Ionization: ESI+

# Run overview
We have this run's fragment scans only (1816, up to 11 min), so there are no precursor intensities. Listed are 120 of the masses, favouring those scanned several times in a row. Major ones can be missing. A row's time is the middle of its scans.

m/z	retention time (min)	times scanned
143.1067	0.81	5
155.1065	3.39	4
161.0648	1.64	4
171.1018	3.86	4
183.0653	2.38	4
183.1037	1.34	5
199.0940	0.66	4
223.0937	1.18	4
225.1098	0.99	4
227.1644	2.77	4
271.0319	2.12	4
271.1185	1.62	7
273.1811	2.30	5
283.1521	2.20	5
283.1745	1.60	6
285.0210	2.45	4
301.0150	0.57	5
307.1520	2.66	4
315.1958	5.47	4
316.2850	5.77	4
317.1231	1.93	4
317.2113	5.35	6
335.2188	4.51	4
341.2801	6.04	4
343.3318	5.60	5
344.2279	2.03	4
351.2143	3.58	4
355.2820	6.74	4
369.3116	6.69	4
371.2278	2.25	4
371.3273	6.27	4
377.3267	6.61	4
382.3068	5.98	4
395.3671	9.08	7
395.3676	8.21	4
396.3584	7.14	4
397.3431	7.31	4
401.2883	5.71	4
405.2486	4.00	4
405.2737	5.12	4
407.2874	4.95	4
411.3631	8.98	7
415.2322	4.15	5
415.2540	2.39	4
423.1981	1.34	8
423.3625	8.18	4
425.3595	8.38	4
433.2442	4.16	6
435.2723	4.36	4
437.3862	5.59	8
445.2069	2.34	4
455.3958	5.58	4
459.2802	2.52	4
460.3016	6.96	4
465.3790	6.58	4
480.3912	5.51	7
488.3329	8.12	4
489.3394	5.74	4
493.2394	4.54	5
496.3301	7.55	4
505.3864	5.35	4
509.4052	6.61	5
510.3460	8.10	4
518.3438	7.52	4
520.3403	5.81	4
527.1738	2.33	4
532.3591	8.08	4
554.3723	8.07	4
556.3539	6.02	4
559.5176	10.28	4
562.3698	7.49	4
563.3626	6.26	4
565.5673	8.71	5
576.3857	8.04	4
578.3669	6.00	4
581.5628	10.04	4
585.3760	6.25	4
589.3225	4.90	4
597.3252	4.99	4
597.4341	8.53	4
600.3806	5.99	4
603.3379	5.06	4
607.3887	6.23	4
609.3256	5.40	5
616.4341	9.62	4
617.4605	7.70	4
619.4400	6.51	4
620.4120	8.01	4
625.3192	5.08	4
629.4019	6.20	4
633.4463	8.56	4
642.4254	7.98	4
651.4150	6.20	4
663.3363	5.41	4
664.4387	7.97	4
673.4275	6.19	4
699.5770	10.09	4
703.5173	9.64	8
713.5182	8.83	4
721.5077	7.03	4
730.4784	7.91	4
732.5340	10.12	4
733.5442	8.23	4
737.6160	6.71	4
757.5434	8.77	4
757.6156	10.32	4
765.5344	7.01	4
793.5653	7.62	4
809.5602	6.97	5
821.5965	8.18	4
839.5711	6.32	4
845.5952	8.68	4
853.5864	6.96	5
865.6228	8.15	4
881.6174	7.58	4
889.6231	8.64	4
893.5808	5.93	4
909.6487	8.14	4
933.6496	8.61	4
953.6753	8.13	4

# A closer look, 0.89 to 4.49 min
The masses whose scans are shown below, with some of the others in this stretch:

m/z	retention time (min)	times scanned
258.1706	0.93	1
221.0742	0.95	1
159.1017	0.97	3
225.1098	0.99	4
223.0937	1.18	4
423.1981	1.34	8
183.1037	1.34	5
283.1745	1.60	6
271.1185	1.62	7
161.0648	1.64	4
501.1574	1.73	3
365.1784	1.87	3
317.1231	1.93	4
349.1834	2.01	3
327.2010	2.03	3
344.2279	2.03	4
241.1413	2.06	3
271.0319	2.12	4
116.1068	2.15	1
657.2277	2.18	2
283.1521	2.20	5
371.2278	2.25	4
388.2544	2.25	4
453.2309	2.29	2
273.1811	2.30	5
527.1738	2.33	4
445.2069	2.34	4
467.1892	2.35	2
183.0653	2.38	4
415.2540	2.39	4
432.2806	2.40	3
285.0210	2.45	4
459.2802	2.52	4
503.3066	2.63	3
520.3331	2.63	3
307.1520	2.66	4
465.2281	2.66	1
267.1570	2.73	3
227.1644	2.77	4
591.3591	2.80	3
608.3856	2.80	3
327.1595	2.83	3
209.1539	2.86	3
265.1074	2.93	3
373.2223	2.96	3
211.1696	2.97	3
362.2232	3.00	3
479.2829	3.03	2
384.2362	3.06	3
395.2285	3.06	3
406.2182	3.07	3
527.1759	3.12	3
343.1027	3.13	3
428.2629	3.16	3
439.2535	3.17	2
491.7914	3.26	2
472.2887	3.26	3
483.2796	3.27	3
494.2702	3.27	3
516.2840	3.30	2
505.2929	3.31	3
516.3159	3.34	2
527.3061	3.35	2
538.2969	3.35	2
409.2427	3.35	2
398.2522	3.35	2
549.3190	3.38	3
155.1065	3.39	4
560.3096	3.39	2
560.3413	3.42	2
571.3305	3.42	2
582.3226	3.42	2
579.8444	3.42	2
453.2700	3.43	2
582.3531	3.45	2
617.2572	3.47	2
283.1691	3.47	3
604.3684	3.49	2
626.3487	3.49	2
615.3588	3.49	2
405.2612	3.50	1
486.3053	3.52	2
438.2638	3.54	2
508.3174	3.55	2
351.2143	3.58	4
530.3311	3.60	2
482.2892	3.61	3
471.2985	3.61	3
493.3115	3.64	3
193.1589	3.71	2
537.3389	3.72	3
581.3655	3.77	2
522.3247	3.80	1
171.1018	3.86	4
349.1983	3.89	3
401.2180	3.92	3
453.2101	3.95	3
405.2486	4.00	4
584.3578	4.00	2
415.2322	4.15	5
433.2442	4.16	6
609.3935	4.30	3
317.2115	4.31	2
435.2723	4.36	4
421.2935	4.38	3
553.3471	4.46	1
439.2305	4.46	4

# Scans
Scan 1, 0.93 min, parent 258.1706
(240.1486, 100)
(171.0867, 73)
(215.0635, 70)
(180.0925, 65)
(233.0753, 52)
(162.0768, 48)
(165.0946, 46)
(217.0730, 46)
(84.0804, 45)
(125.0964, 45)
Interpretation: Tentative composition C13H24NO4+. A better scan would help confirm this. Some main peaks are unassigned, so the spectrum may be mixed.

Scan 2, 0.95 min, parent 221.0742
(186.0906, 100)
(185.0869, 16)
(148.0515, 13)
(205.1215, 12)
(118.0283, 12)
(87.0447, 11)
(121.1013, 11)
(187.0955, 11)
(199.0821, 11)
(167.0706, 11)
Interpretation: Low-mass fragments fit 121.1013 C9H13+. No confident formula. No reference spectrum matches.

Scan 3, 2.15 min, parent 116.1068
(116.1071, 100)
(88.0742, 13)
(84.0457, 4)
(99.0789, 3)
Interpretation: The ion is C6H14NO+.

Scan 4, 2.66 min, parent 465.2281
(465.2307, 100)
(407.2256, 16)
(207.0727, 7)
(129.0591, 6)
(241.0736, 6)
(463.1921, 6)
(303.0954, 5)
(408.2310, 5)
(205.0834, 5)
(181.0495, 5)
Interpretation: No confident formula. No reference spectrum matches.

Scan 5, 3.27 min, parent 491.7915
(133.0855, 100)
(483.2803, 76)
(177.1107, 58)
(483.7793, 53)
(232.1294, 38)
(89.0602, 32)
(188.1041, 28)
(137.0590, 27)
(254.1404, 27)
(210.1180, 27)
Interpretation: Low-mass fragments fit 133.0855 C6H13O3+, 89.0602 C4H9O2+. No confident formula. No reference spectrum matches.

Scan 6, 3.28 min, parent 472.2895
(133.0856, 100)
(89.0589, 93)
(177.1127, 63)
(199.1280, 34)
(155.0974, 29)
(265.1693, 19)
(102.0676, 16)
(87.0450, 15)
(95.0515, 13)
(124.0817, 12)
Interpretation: Tentative composition C24H42NO8+. A better scan would help confirm this. Confidence 0.78.
Peak formulas, by exact mass: 133.0856 C6H13O3+ | 89.0589 C4H9O2+

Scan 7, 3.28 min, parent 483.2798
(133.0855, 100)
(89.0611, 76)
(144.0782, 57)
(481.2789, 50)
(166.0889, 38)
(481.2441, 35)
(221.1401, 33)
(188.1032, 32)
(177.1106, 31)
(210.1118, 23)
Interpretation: Tentative composition C22H43O11+. Another ion of the same compound would help confirm this.

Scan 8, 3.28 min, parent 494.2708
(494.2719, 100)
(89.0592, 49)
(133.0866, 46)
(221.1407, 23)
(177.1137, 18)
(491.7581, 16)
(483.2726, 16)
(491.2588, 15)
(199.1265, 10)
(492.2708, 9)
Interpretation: Tentative composition C24H41NNaO8+. Another ion of the same compound would help confirm this. Confidence 0.67.
Peak formulas, by exact mass: 494.2719 C24H41NNaO8+ (precursor) | 221.1407 C13H19NO2+• | 133.0866 C6H13O3+ | 89.0592 C4H9O2+

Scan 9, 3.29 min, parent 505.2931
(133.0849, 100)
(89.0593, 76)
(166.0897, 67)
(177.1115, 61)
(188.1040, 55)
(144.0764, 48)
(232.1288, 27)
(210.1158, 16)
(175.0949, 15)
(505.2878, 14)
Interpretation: Low-mass fragments fit 144.0764 C5H10N3O2+, 89.0593 C4H9O2+. No confident formula. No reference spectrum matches.

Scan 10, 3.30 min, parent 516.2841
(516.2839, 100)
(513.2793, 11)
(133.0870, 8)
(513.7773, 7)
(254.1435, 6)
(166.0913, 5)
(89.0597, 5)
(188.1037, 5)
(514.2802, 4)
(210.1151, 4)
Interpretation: Tentative composition C22H46NO10S+. A better scan would help confirm this.

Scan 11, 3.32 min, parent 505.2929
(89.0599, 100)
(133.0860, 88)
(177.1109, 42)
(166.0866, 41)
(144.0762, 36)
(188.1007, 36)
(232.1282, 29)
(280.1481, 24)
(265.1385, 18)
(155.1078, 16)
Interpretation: Low-mass fragments fit 166.0866 C9H12NO2+, 144.0762 C5H10N3O2+, 133.0860 C6H13O3+, 89.0599 C4H9O2+. No confident formula. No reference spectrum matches.

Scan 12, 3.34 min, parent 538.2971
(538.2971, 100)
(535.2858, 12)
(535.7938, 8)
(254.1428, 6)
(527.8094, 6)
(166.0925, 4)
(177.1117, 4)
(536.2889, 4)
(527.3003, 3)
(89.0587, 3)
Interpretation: Tentative composition C26H45NNaO9+. Another ion of the same compound would help confirm this.

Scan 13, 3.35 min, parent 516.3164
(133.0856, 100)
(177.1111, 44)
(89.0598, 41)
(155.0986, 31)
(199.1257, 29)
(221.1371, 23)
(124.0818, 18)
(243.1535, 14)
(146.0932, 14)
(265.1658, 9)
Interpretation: Tentative composition C26H46NO9+. A better scan would help confirm this. Confidence 0.78.
Peak formulas, by exact mass: 221.1371 C10H21O5+ | 133.0856 C6H13O3+ | 89.0598 C4H9O2+

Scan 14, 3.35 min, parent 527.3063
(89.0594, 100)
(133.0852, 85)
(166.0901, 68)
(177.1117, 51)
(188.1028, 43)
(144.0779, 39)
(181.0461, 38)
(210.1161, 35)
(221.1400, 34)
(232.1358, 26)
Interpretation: Tentative composition C24H47O12+. A better scan would help confirm this.

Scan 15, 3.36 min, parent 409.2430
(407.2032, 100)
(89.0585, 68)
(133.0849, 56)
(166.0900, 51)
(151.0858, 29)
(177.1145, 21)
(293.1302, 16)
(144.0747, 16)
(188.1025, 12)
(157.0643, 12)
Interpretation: Tentative composition C19H37O9+. A better scan would help confirm this. Some main peaks are unassigned, so the spectrum may be mixed.

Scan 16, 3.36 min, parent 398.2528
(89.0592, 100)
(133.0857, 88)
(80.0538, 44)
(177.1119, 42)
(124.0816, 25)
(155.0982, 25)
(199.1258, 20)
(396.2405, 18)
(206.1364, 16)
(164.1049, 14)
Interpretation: Tentative composition C21H36NO6+.

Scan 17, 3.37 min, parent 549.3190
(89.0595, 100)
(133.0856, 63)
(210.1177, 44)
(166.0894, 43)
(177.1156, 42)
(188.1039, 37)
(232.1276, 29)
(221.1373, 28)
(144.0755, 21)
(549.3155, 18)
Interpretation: Low-mass fragments fit 133.0856 C6H13O3+, 89.0595 C4H9O2+. No confident formula. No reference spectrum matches.

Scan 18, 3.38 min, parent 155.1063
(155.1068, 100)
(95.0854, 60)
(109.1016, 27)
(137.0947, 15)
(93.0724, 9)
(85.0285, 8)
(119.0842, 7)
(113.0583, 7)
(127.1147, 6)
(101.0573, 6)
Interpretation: Ion C9H15O2+, likely [M+H]+ of C9H14O2; structure open. A better scan would help confirm this. Confidence 0.89.
Peak formulas, by exact mass: 155.1068 C9H15O2+ (precursor) | 109.1016 C8H13+ | 95.0854 C7H11+ | 85.0285 C4H5O2+
Ranked candidates for C9H14O2 [M+H]+: 30% Octahydrocoumarin, trans-(-)-, O=C1CCC2CCCCC2O1 | 16% 5-pent-1-enyloxolan-2-one, CCCC=CC1CCC(=O)O1 | 4% 5-(3-methylbut-1-enyl)oxolan-2-one, CC(C)C=CC1CCC(=O)O1 | 3% 5-(2,2-dimethylcyclopropyl)oxolan-2-one, CC1(C)CC1C1CCC(=O)O1 | 47% not listed

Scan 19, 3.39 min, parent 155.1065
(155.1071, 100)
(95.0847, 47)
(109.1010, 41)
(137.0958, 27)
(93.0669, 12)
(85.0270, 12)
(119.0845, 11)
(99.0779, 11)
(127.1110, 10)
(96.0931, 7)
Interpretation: Ion C9H15O2+, likely [M+H]+ of C9H14O2; structure open. A better scan would help confirm this. Confidence 0.93.
Peak formulas, by exact mass: 155.1071 C9H15O2+ (precursor) | 137.0958 C9H13O+ | 127.1110 C8H15O+ | 119.0845 C9H11+ | 109.1010 C8H13+ | 95.0847 C7H11+

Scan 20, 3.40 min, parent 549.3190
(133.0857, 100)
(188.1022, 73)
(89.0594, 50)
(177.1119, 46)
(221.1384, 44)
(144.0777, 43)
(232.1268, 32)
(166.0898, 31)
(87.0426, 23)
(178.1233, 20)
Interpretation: Low-mass fragments fit 133.0857 C6H13O3+, 89.0594 C4H9O2+. No confident formula. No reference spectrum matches.

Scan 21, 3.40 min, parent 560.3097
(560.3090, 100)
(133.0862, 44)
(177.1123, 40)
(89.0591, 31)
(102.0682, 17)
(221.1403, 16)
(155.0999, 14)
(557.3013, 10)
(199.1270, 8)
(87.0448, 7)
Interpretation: Low-mass fragments fit 133.0862 C6H13O3+, 89.0591 C4H9O2+. No confident formula. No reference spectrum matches.

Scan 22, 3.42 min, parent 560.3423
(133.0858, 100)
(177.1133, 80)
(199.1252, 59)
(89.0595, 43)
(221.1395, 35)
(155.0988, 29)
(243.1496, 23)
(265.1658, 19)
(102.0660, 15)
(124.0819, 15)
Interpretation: Tentative composition C28H50NO10+. A better scan would help confirm this.

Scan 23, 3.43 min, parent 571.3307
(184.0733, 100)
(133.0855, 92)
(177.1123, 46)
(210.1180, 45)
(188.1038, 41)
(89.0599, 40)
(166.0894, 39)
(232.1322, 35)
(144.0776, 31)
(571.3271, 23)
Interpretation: Low-mass fragments fit 133.0855 C6H13O3+, 89.0599 C4H9O2+. No confident formula. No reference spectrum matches.

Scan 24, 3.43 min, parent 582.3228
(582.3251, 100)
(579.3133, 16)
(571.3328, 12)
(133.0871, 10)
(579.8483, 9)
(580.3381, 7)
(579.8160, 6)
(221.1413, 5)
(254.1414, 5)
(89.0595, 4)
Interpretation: Tentative composition C28H49NNaO10+. Another ion of the same compound would help confirm this.

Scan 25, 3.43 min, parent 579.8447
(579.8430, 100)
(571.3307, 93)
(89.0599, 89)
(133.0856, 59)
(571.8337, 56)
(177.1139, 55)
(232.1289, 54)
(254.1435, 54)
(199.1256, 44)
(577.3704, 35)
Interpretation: Low-mass fragments fit 133.0856 C6H13O3+, 89.0599 C4H9O2+. No confident formula. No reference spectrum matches.

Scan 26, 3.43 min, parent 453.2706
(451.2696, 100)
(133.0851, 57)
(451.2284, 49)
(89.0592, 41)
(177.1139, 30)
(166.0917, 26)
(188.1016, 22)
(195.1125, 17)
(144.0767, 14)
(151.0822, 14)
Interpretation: Tentative composition C21H41O10+. A better scan would help confirm this.

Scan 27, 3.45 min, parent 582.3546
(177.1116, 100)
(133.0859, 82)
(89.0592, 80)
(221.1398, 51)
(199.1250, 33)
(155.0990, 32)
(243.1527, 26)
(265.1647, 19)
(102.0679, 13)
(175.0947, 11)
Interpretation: Low-mass fragments fit 133.0859 C6H13O3+, 89.0592 C4H9O2+. No confident formula. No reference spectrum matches.

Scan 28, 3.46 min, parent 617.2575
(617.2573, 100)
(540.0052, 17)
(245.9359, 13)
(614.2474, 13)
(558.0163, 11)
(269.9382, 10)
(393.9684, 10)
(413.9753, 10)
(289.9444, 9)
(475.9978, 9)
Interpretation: Tentative composition C30H42NaO12+. A better scan would help confirm this.

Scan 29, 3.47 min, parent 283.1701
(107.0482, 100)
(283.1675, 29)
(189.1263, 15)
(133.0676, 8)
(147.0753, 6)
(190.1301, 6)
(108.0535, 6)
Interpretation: Tentative composition C19H23O2+. A better scan would help confirm this. Confidence 0.89.
Peak formulas, by exact mass: 283.1675 C19H23O2+ (precursor) | 189.1263 C13H17O+ | 107.0482 C7H7O+
Ranked candidates: 4% 4-[1-(4-hydroxyphenyl)-3-methylcyclohexyl]phenol, CC1CCCC(c2ccc(O)cc2)(c2ccc(O)cc2)C1 as [M+H]+ | 3% Centrolobol, Oc1ccc(CCCCC(O)CCc2ccc(O)cc2)cc1 as [M+H-H2O]+ | 3% 4-[1-(4-hydroxyphenyl)-4-methylcyclohexyl]phenol, CC1CCC(c2ccc(O)cc2)(c2ccc(O)cc2)CC1 as [M+H]+ | 90% not listed

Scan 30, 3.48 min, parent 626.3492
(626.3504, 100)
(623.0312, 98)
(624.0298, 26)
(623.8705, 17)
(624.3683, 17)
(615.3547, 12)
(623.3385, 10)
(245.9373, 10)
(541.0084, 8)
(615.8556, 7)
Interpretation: Tentative composition C30H53NNaO11+. Another ion of the same compound would help confirm this. Some main peaks are unassigned, so the spectrum may be mixed.

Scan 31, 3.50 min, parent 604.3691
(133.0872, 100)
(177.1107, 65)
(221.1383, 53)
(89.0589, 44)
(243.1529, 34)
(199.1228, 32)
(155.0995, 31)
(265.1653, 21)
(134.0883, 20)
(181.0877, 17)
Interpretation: The ion is C30H54NO11+. A better scan would help confirm this.

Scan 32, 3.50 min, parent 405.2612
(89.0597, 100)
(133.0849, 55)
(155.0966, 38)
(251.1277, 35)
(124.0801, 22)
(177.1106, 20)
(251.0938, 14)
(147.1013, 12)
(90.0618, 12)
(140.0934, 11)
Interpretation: Tentative composition C22H38NaO5+. Confidence 0.86.
Peak formulas, by exact mass: 251.1277 C14H19O4+ | 147.1013 C7H15O3+

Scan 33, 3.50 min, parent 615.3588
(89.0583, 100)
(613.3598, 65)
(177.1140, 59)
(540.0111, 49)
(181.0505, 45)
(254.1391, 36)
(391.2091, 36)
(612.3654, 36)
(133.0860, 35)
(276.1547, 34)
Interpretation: Low-mass fragments fit 133.0860 C6H13O3+. No confident formula. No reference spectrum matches.

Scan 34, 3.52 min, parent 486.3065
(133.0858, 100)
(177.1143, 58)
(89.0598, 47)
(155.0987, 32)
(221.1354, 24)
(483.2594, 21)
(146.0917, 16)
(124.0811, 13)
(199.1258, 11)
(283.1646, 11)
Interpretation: Tentative composition C25H44NO8+. A better scan would help confirm this. Confidence 0.88.
Peak formulas, by exact mass: 133.0858 C6H13O3+ | 89.0598 C4H9O2+
Ranked candidates for C25H45NO9 [M+H-H2O]+: 20% Pederin, C=C1CC(OC)(C(O)C(=O)NC(OC)C2CC(O)C(C)(C)C(CC(COC)OC)O2)OC(C)C1C | 80% not listed

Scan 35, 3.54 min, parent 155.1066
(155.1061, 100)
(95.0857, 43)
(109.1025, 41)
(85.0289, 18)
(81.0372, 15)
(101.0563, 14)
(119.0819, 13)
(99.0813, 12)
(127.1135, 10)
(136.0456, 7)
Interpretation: Tentative composition C9H15O2+. A better scan would help confirm this.

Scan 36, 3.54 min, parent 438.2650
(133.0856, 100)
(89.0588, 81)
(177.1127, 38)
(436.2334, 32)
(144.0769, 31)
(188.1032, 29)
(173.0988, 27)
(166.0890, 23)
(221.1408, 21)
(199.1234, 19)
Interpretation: Low-mass fragments fit 133.0856 C6H13O3+, 89.0588 C4H9O2+. No confident formula. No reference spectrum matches.

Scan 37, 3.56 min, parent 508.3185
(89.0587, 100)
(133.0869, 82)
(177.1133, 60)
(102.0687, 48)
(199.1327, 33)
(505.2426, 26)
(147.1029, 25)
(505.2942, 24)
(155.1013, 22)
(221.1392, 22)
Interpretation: No confident formula. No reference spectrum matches.

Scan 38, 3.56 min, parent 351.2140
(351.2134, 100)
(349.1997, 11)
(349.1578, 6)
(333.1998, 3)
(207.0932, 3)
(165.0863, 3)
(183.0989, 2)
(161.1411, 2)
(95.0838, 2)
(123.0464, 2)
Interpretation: Tentative composition C18H32NaO5+. A better scan would help confirm this.

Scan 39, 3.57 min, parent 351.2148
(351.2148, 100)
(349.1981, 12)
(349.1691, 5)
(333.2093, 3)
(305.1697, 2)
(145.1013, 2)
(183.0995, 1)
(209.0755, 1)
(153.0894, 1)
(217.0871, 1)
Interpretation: Tentative composition C18H32NaO5+. A better scan would help confirm this.

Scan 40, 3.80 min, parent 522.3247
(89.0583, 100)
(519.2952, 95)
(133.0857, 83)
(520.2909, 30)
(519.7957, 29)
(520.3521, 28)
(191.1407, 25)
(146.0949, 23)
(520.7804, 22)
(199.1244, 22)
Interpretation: Low-mass fragments fit 133.0857 C6H13O3+. No confident formula. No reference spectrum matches.

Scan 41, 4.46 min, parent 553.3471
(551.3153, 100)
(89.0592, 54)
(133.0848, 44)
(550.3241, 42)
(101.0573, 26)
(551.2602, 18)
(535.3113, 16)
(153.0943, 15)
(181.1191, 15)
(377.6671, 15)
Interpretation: Low-mass fragments fit 89.0592 C4H9O2+. No confident formula. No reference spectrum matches.

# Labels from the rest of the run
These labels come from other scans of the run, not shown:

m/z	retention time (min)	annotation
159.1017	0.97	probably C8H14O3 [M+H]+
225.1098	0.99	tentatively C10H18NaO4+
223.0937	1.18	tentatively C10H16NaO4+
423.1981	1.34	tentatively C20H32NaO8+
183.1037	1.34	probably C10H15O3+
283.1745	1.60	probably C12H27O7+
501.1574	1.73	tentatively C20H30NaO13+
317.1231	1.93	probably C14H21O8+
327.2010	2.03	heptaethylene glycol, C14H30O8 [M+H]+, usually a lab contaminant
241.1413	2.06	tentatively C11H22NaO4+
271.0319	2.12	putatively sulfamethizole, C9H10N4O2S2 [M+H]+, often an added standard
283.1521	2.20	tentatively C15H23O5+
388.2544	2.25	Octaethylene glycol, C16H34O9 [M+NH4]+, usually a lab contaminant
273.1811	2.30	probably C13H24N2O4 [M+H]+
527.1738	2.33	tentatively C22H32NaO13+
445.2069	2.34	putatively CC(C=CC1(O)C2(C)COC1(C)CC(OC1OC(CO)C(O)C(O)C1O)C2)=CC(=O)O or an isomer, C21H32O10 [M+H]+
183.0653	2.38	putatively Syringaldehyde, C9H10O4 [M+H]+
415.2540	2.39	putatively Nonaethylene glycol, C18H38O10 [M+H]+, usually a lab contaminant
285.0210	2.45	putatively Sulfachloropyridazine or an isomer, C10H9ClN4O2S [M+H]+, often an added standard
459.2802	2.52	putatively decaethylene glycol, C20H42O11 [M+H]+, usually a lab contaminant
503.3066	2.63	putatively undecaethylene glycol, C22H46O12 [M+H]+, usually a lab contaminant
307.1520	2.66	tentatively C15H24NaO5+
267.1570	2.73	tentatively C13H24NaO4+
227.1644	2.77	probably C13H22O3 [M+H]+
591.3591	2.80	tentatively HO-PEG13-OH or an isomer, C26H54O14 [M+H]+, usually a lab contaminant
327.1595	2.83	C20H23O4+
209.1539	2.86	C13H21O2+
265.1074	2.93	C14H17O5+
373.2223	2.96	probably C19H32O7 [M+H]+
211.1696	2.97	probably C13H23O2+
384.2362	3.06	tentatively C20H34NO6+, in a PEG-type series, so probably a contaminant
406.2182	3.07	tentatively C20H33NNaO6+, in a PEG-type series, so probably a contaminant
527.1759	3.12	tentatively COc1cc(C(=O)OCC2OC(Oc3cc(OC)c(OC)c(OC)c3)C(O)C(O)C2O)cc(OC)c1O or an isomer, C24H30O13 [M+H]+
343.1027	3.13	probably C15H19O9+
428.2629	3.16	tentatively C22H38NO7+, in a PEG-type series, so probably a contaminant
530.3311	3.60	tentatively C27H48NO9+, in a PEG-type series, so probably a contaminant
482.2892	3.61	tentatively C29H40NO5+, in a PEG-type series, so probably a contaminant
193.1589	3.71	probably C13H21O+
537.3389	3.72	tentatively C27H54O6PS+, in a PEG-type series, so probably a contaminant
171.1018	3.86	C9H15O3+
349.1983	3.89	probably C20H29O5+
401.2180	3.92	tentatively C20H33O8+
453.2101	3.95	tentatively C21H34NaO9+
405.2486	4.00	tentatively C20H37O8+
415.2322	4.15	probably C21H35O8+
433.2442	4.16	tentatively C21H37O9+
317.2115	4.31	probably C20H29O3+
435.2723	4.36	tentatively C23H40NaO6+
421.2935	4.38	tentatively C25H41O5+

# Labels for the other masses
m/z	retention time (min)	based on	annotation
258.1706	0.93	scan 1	tentatively C13H24NO4+ (the spectrum may be mixed)
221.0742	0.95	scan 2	not assigned
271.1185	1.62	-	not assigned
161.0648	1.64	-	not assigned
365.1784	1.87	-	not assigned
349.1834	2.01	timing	probably [M+Na]+ of the molecule that gives 327.2010 (heptaethylene glycol), usually a lab contaminant
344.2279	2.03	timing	probably [M+NH4]+ of the molecule that gives 327.2010 (heptaethylene glycol), usually a lab contaminant
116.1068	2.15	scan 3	probably C6H14NO+
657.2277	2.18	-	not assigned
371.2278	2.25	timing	probably [M+H]+ of the molecule that gives 388.2544 (Octaethylene glycol), usually a lab contaminant
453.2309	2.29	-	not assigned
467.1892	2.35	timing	probably [M+Na]+ of the molecule that gives 445.2069 (C21H32O10)
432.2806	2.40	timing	probably [M+NH4]+ of the molecule that gives 415.2540 (putatively Nonaethylene glycol), usually a lab contaminant
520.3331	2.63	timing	probably [M+NH4]+ of the molecule that gives 503.3066 (putatively undecaethylene glycol), usually a lab contaminant
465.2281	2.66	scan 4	not assigned
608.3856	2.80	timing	probably [M+NH4]+ of the molecule that gives 591.3591 (tentatively HO-PEG13-OH or an isomer), usually a lab contaminant
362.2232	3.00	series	likely an ethoxylated polymer, one of a series with steps of C2H4O
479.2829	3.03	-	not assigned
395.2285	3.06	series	likely an ethoxylated polymer, one of a series with steps of C2H4O
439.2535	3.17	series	likely an ethoxylated polymer, one of a series with steps of C2H4O
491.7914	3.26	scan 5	not assigned
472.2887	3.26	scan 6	tentatively C24H42NO8+, in a PEG-type series, so probably a contaminant
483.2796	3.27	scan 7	tentatively C22H43O11+, in a PEG-type series, so probably a contaminant
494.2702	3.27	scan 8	tentatively C24H41NNaO8+, in a PEG-type series, so probably a contaminant
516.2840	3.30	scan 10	tentatively C22H46NO10S+, in a PEG-type series, so probably a contaminant
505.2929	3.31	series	likely an ethoxylated polymer, one of a series with steps of C2H4O
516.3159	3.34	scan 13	tentatively C26H46NO9+, in a PEG-type series, so probably a contaminant
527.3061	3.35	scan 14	tentatively C24H47O12+, in a PEG-type series, so probably a contaminant
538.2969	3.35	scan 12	tentatively C26H45NNaO9+, in a PEG-type series, so probably a contaminant
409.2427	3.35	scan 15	tentatively C19H37O9+ (the spectrum may be mixed)
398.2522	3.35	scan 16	tentatively C21H36NO6+, in a PEG-type series, so probably a contaminant
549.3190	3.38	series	likely an ethoxylated polymer, one of a series with steps of C2H4O
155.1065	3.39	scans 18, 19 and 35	probably C9H14O2 [M+H]+
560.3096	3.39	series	likely an ethoxylated polymer, one of a series with steps of C2H4O
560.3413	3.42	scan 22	tentatively C28H50NO10+, in a PEG-type series, so probably a contaminant
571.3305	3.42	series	likely an ethoxylated polymer, one of a series with steps of C2H4O
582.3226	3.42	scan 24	tentatively C28H49NNaO10+, in a PEG-type series, so probably a contaminant
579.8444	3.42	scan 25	not assigned
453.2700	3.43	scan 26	tentatively C21H41O10+
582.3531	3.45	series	likely an ethoxylated polymer, one of a series with steps of C2H4O
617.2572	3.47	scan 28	tentatively C30H42NaO12+
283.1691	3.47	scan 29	tentatively C19H23O2+
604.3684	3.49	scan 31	probably C30H54NO11+, in a PEG-type series, so probably a contaminant
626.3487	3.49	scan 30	tentatively C30H53NNaO11+ (the spectrum may be mixed), in a PEG-type series, so probably a contaminant
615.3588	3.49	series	likely an ethoxylated polymer, one of a series with steps of C2H4O
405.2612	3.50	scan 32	tentatively C22H38NaO5+, in a PEG-type series, so probably a contaminant
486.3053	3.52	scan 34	tentatively C25H44NO8+, in a PEG-type series, so probably a contaminant
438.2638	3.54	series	likely an ethoxylated polymer, one of a series with steps of C2H4O
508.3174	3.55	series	likely an ethoxylated polymer, one of a series with steps of C2H4O
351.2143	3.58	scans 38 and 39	tentatively C18H32NaO5+
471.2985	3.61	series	likely an ethoxylated polymer, one of a series with steps of C2H4O
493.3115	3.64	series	likely an ethoxylated polymer, one of a series with steps of C2H4O
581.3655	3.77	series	likely an ethoxylated polymer, one of a series with steps of C2H4O
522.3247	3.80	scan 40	not assigned
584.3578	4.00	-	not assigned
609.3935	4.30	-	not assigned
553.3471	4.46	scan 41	not assigned
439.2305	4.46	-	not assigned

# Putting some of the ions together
- At 2.03 min, 3 masses probably come from one molecule, heptaethylene glycol (C14H30O8), usually a lab contaminant: 327.2010 [M+H]+, 349.1834 [M+Na]+ and 344.2279 [M+NH4]+.
- At 2.25 min, 2 masses probably come from one molecule, Octaethylene glycol (C16H34O9), usually a lab contaminant: 388.2544 [M+NH4]+ and 371.2278 [M+H]+.
- At 2.34 min, 2 masses probably come from one molecule, putatively CC(C=CC1(O)C2(C)COC1(C)CC(OC1OC(CO)C(O)C(O)C1O)C2)=CC(=O)O or an isomer (C21H32O10): 445.2069 [M+H]+ and 467.1892 [M+Na]+.
- At 2.39 min, 2 masses probably come from one molecule, putatively Nonaethylene glycol (C18H38O10), usually a lab contaminant: 415.2540 [M+H]+ and 432.2806 [M+NH4]+.
- At 2.63 min, 2 masses probably come from one molecule, putatively undecaethylene glycol (C22H46O12), usually a lab contaminant: 503.3066 [M+H]+ and 520.3331 [M+NH4]+.
- At 2.80 min, 2 masses probably come from one molecule, tentatively HO-PEG13-OH or an isomer (C26H54O14), usually a lab contaminant: 591.3591 [M+H]+ and 608.3856 [M+NH4]+.